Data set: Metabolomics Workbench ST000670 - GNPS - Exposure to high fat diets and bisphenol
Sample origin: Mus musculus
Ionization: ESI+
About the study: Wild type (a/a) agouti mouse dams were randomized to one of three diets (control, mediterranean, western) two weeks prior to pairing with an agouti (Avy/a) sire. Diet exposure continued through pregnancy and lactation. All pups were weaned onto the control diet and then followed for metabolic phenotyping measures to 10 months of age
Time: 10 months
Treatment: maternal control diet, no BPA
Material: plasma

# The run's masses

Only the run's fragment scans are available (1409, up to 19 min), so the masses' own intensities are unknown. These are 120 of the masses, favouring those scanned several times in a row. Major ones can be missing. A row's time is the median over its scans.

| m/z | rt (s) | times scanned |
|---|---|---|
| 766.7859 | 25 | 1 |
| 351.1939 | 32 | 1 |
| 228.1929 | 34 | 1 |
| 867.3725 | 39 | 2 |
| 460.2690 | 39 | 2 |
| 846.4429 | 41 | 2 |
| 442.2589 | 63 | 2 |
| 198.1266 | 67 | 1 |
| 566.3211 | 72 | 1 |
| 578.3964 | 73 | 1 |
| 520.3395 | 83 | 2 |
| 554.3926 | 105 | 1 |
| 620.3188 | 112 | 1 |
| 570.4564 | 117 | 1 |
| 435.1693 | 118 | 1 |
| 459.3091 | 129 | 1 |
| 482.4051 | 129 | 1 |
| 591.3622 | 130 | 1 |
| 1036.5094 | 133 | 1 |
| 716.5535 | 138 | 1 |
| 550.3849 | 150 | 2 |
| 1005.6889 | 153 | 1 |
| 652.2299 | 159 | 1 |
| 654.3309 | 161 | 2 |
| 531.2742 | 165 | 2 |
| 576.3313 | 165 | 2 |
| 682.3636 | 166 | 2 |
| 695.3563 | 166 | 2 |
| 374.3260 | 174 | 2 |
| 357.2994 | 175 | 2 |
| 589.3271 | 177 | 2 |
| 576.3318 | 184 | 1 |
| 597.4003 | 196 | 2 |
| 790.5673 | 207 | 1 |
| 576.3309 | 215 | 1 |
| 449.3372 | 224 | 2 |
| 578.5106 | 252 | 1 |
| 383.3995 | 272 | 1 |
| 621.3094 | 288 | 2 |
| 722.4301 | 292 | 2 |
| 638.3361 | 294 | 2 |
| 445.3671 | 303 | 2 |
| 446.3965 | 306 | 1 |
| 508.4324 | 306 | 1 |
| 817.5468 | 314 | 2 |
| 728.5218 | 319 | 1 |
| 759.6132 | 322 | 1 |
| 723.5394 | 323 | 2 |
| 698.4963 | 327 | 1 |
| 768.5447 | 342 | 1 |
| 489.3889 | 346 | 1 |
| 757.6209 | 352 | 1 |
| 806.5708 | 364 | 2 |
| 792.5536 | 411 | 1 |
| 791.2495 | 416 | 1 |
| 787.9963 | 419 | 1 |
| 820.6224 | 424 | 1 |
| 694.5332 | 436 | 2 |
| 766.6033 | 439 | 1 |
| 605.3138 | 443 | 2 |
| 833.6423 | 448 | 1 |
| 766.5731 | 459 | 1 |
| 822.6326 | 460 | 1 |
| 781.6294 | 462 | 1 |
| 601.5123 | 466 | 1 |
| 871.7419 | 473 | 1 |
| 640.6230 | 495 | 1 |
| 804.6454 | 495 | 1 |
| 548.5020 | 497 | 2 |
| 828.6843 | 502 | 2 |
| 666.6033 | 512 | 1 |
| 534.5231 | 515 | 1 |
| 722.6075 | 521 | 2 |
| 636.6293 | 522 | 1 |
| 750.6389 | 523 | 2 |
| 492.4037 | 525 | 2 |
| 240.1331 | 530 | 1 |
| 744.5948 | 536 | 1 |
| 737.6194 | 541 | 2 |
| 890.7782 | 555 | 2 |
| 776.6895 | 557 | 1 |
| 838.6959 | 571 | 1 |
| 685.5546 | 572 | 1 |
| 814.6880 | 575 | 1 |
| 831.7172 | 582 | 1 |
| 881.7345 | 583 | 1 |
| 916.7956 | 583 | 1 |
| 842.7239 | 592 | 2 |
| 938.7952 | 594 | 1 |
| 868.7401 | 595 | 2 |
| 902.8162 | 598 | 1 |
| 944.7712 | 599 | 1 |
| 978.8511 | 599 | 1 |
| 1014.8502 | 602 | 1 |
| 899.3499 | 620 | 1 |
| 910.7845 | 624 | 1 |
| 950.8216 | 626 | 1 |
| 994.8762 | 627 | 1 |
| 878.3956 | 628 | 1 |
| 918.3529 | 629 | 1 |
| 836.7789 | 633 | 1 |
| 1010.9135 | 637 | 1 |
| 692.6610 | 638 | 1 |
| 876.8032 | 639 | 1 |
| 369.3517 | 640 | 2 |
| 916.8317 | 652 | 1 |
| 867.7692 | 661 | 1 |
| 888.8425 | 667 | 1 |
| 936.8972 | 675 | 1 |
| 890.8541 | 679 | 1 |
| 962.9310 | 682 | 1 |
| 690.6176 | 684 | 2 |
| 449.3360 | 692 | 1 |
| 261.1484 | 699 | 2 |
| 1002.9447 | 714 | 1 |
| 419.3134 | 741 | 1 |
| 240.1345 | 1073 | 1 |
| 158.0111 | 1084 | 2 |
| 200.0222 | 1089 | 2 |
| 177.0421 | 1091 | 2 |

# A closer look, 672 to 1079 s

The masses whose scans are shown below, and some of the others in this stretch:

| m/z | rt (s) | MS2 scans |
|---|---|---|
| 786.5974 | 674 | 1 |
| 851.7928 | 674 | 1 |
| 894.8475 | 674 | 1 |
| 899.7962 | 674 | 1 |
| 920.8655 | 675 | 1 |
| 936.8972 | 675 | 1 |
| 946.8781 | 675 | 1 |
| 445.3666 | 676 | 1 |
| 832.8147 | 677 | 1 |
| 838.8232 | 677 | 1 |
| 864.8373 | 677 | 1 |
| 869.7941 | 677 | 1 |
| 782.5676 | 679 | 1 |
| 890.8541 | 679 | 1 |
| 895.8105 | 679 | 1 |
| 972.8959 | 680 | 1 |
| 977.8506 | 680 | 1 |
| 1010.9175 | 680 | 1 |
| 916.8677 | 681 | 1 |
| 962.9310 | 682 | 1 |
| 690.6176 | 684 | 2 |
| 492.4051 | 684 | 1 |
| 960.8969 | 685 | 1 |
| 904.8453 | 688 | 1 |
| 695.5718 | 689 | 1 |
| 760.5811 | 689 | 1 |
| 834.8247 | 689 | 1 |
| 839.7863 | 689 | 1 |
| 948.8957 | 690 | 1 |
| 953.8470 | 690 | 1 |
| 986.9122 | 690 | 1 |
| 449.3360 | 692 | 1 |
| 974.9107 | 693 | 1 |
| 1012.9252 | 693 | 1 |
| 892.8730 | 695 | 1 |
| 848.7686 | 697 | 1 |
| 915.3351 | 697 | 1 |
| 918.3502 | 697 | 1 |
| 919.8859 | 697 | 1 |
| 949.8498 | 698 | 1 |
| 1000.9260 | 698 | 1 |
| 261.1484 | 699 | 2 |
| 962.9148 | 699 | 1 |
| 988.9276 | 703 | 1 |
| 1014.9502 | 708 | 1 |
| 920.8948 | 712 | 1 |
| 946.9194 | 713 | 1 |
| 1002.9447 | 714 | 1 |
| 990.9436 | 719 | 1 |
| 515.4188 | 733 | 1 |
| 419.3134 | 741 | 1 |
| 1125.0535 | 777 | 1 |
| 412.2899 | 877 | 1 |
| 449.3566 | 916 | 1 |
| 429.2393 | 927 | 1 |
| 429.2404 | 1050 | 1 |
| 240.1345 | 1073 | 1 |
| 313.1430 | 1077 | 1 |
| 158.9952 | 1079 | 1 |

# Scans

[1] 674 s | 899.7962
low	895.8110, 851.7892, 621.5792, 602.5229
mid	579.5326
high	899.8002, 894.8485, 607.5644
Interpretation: Tentative composition C56H108NaO6+.

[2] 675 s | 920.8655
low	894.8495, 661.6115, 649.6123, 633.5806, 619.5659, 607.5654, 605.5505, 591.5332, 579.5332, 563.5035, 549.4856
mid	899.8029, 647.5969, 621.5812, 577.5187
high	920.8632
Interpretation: triacylglycerol; TG 55:1; C58H110O6; [M+NH4]+.
Peak assignments: 549.4856 C35H65O4+; 563.5035 C36H67O4+; 577.5187 C37H69O4+; 579.5332 C37H71O4+; 591.5332 C38H71O4+; 605.5505 C39H73O4+; 607.5654 C39H75O4+; 619.5659 C40H75O4+; 621.5812 C40H77O4+; 633.5806 C41H77O4+; 647.5969 C42H79O4+; 649.6123 C42H81O4+; 661.6115 C43H81O4+; 894.8495 C56H112NO6+ loss of C2H2; 920.8632 C58H114NO6+ (precursor)

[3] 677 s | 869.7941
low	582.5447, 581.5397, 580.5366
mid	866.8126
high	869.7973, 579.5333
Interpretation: Tentative composition C55H106NaO5+.

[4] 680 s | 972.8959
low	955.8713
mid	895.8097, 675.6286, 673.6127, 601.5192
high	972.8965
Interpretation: Level 3: TG 59:3 | C62H114O6 | [M+NH4]+.
Peak assignments: 601.5192 C39H69O4+; 673.6127 C44H81O4+; 675.6286 C44H83O4+; 895.8097 C59H107O5+; 955.8713 C62H115O6+ loss of NH3; 972.8965 C62H118NO6+ (precursor)

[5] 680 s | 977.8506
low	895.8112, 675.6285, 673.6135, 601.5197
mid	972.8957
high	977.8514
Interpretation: Elutes with scan 4, and together they fit one molecule, C62H114O6, as [M+NH4]+ there and [M+Na]+ here. That would make the ion C62H114NaO6+.

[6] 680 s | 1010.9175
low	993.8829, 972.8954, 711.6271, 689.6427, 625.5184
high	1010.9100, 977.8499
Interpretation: Tentative composition C65H120NO6+. This scan alone may not settle the call.

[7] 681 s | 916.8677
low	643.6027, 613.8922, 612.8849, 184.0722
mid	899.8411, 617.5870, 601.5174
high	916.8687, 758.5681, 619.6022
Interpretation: Tentative composition C59H114NO5+.
Peak assignments: 617.5870 C41H77O3+; 619.6022 C41H79O3+; 643.6027 C43H79O3+; 899.8411 C59H111O5+ loss of NH3; 916.8687 C59H114NO5+ (precursor)

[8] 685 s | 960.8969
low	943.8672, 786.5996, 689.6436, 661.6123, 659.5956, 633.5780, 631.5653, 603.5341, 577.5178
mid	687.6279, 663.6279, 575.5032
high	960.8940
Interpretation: Level 3: TG 58:2 | C61H114O6 | [M+NH4]+.
Peak assignments: 575.5032 C37H67O4+; 577.5178 C37H69O4+; 603.5341 C39H71O4+; 631.5653 C41H75O4+; 633.5780 C41H77O4+; 659.5956 C43H79O4+; 661.6123 C43H81O4+; 663.6279 C43H83O4+; 687.6279 C45H83O4+; 689.6436 C45H85O4+; 943.8672 C61H115O6+ loss of NH3; 960.8940 C61H118NO6+ (precursor)

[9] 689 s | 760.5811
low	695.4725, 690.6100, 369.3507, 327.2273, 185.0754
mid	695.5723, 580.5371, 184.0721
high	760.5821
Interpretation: Lipid: PC 34:1 (C42H82NO8P, [M+H]+). Sum composition; the individual chains are not resolved.
Peak assignments: 184.0721 C5H15NO4P+; 327.2273 C15H36O5P+; 369.3507 C27H45+; 760.5821 C42H83NO8P+ (precursor)

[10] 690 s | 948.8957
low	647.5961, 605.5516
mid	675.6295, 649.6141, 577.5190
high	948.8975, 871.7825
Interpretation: triacylglycerol; TG 57:1; C60H114O6; [M+NH4]+.
Peak assignments: 577.5190 C37H69O4+; 605.5516 C39H73O4+; 647.5961 C42H79O4+; 649.6141 C42H81O4+; 675.6295 C44H83O4+; 948.8975 C60H118NO6+ (precursor)

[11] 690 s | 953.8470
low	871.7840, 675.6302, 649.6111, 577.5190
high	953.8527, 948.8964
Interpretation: Comes out with scan 10, and together they fit one molecule, C60H114O6, as [M+NH4]+ there and [M+Na]+ here. The ion is then C60H114NaO6+.

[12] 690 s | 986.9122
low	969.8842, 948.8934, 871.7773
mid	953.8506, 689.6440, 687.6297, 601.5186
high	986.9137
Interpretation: [M+NH4]+ of TG 60:3, C63H116O6 (rule-based lipid annotation).
Peak assignments: 601.5186 C39H69O4+; 687.6297 C45H83O4+; 689.6440 C45H85O4+; 871.7773 C56H103O6+ loss of C7H17N; 948.8934 C60H118NO6+ loss of C3H2; 969.8842 C63H117O6+ loss of NH3; 986.9137 C63H120NO6+ (precursor)

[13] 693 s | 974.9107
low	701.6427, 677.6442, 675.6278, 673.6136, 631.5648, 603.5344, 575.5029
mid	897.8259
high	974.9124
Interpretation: triacylglycerol; TG 59:2; C62H116O6; [M+NH4]+.
Peak assignments: 575.5029 C37H67O4+; 603.5344 C39H71O4+; 631.5648 C41H75O4+; 673.6136 C44H81O4+; 675.6278 C44H83O4+; 677.6442 C44H85O4+; 701.6427 C46H85O4+; 897.8259 C59H109O5+; 974.9124 C62H120NO6+ (precursor)

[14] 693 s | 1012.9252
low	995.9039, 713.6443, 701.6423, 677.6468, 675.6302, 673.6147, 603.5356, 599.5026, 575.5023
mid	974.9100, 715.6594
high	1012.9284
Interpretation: The ion is C65H122NO6+.
Peak assignments: 575.5023 C37H67O4+; 599.5026 C39H67O4+; 603.5356 C39H71O4+; 673.6147 C44H81O4+; 675.6302 C44H83O4+; 701.6423 C46H85O4+; 713.6443 C47H85O4+; 715.6594 C47H87O4+; 974.9100 C62H120NO6+ loss of C3H2; 995.9039 C65H119O6+ loss of NH3; 1012.9284 C65H122NO6+ (precursor)

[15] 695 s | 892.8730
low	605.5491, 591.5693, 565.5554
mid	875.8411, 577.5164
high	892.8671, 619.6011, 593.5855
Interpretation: Tentative composition C57H114NO5+.
Peak assignments: 565.5554 C37H73O3+; 591.5693 C39H75O3+; 593.5855 C39H77O3+; 619.6011 C41H79O3+; 875.8411 C57H111O5+ loss of NH3; 892.8671 C57H114NO5+ (precursor)

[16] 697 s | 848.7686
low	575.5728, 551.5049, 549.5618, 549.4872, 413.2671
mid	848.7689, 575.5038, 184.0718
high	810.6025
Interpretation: [M+NH4]+ of TG 50:2, C53H98O6 (rule-based lipid annotation).
Peak assignments: 549.4872 C35H65O4+; 549.5618 C37H73O2+; 551.5049 C35H67O4+; 575.5038 C37H67O4+; 575.5728 C39H75O2+; 848.7689 C53H102NO6+ (precursor)

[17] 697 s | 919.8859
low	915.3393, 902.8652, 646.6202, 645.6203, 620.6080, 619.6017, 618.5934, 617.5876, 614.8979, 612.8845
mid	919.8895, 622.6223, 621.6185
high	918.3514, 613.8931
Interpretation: Tentative composition C59H116NO5+. The selected precursor is its M+1 isotope peak.

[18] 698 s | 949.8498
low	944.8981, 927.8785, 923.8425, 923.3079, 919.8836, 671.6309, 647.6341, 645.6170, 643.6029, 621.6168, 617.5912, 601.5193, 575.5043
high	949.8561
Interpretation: Tentative composition C61H114NaO5+. This ion alone may not settle the call.

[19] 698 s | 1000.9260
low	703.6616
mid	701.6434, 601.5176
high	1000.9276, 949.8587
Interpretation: [M+NH4]+ of TG 61:3, C64H118O6 (rule-based lipid annotation).
Peak assignments: 601.5176 C39H69O4+; 701.6434 C46H85O4+; 703.6616 C46H87O4+; 1000.9276 C64H122NO6+ (precursor)

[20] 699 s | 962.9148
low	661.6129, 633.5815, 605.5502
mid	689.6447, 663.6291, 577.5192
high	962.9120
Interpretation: [M+NH4]+ of TG 58:1, C61H116O6 (rule-based lipid annotation).
Peak assignments: 577.5192 C37H69O4+; 605.5502 C39H73O4+; 633.5815 C41H77O4+; 661.6129 C43H81O4+; 663.6291 C43H83O4+; 689.6447 C45H85O4+; 962.9120 C61H120NO6+ (precursor)

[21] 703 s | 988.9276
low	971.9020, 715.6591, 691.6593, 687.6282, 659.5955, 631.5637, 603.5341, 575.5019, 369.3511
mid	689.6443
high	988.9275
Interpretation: Level 3: TG 60:2 | C63H118O6 | [M+NH4]+.
Peak assignments: 369.3511 C27H45+; 575.5019 C37H67O4+; 603.5341 C39H71O4+; 631.5637 C41H75O4+; 659.5955 C43H79O4+; 687.6282 C45H83O4+; 689.6443 C45H85O4+; 691.6593 C45H87O4+; 715.6591 C47H87O4+; 971.9020 C63H119O6+ loss of NH3; 988.9275 C63H122NO6+ (precursor)

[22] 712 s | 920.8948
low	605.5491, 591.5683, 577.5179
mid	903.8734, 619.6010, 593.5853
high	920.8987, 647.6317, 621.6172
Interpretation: Tentative composition C59H118NO5+.
Peak assignments: 591.5683 C39H75O3+; 593.5853 C39H77O3+; 619.6010 C41H79O3+; 621.6172 C41H81O3+; 647.6317 C43H83O3+; 903.8734 C59H115O5+ loss of NH3; 920.8987 C59H118NO5+ (precursor)

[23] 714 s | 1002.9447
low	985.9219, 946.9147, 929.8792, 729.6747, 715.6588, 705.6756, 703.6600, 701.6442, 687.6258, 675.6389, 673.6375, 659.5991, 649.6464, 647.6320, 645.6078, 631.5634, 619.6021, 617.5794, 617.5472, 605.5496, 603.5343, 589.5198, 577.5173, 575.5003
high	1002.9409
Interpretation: Tentative composition C64H124NO6+.
Peak assignments: 575.5003 C37H67O4+; 577.5173 C37H69O4+; 589.5198 C38H69O4+; 603.5343 C39H71O4+; 605.5496 C39H73O4+; 617.5472 C40H73O4+; 619.6021 C41H79O3+; 631.5634 C41H75O4+; 645.6078 C42H79NO3+•; 647.6320 C43H83O3+; 649.6464 C43H85O3+; 659.5991 C43H79O4+; 673.6375 C44H83NO3+•; 687.6258 C45H83O4+; 701.6442 C46H85O4+; 703.6600 C46H87O4+; 705.6756 C46H89O4+; 715.6588 C47H87O4+; 729.6747 C48H89O4+; 929.8792 C60H115NO5+•; 946.9147 C61H120NO5+ loss of C3H4O; 1002.9409 C64H124NO6+ (precursor)

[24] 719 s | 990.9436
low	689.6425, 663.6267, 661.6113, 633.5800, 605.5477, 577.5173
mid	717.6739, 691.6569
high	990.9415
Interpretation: Lipid: TG 60:1 (C63H120O6, [M+NH4]+).
Peak assignments: 577.5173 C37H69O4+; 605.5477 C39H73O4+; 633.5800 C41H77O4+; 661.6113 C43H81O4+; 663.6267 C43H83O4+; 689.6425 C45H85O4+; 691.6569 C45H87O4+; 717.6739 C47H89O4+; 990.9415 C63H124NO6+ (precursor)

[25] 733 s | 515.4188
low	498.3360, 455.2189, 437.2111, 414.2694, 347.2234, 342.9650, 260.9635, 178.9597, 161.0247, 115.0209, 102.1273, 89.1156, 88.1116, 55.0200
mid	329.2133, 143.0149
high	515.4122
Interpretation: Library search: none. No formula scored well. By mass alone: 102.1273 C6H16N+, 88.1116 C5H14N+.

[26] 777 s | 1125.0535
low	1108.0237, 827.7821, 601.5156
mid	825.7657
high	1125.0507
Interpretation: Tentative composition C73H138NO6+.
Peak assignments: 825.7657 C55H101O4+; 827.7821 C55H103O4+; 1108.0237 C73H135O6+ loss of NH3; 1125.0507 C73H138NO6+ (precursor)

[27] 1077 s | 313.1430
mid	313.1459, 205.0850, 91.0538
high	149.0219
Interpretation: The ion is C19H21O4+.
Peak assignments: 91.0538 C7H7+; 149.0219 C8H5O3+ loss of C11H16O; 205.0850 C12H13O3+ loss of C7H8O; 313.1459 C19H21O4+ (precursor)

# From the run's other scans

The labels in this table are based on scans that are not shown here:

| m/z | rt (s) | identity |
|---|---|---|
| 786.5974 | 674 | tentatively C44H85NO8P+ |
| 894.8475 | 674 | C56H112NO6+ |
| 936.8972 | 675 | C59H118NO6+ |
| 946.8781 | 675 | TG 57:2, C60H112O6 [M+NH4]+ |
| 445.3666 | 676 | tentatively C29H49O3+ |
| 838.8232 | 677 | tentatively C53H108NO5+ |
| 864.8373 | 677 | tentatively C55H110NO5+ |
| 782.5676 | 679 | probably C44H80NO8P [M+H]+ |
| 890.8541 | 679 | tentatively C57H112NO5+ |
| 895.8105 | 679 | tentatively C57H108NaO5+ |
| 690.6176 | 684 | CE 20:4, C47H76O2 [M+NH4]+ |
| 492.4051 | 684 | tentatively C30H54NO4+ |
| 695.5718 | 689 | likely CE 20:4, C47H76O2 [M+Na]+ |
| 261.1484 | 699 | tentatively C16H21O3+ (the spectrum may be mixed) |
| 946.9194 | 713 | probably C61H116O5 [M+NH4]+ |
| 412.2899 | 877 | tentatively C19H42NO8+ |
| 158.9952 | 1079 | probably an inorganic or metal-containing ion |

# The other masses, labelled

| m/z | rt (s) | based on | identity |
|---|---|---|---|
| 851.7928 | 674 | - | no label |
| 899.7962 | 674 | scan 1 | tentatively C56H108NaO6+ |
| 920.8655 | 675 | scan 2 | TG 55:1, C58H110O6 [M+NH4]+ |
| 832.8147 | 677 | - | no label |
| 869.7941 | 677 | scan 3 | tentatively C55H106NaO5+ |
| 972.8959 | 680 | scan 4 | TG 59:3, C62H114O6 [M+NH4]+ |
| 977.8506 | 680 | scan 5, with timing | probably [M+Na]+ of the molecule that gives 972.8959 (TG 59:3) |
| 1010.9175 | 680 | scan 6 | tentatively C65H120NO6+ |
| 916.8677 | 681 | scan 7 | tentatively C59H114NO5+ |
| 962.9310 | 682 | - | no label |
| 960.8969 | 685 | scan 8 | TG 58:2, C61H114O6 [M+NH4]+ |
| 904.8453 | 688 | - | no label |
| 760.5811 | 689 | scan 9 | PC 34:1, C42H82NO8P [M+H]+ |
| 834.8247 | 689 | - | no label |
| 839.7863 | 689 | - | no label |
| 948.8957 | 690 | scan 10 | TG 57:1, C60H114O6 [M+NH4]+ |
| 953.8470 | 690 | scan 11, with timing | probably [M+Na]+ of the molecule that gives 948.8957 (TG 57:1) |
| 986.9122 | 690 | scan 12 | TG 60:3, C63H116O6 [M+NH4]+ |
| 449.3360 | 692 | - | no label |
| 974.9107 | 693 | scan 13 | TG 59:2, C62H116O6 [M+NH4]+ |
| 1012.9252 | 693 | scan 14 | C65H122NO6+ |
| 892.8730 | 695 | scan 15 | tentatively C57H114NO5+ |
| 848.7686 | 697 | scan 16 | TG 50:2, C53H98O6 [M+NH4]+ |
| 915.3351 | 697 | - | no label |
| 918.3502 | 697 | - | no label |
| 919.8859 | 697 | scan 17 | perhaps an isotope peak of C59H116NO5+ |
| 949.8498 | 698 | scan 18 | tentatively C61H114NaO5+ |
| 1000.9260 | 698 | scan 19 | TG 61:3, C64H118O6 [M+NH4]+ |
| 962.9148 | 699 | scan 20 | TG 58:1, C61H116O6 [M+NH4]+ |
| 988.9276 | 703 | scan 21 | TG 60:2, C63H118O6 [M+NH4]+ |
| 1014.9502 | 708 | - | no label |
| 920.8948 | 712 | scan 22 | tentatively C59H118NO5+ |
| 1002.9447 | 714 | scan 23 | tentatively C64H124NO6+ |
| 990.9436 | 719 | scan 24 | TG 60:1, C63H120O6 [M+NH4]+ |
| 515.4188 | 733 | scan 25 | no label |
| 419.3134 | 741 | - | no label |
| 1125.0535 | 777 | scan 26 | tentatively C73H138NO6+ |
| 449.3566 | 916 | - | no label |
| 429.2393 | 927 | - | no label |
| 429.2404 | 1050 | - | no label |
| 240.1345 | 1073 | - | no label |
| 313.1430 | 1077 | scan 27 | C19H21O4+ |

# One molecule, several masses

- At 680 s, 2 masses probably come from one molecule, TG 59:3 (C62H114O6): 972.8959 [M+NH4]+ and 977.8506 [M+Na]+.
- At 690 s, 2 masses probably come from one molecule, TG 57:1 (C60H114O6): 948.8957 [M+NH4]+ and 953.8470 [M+Na]+.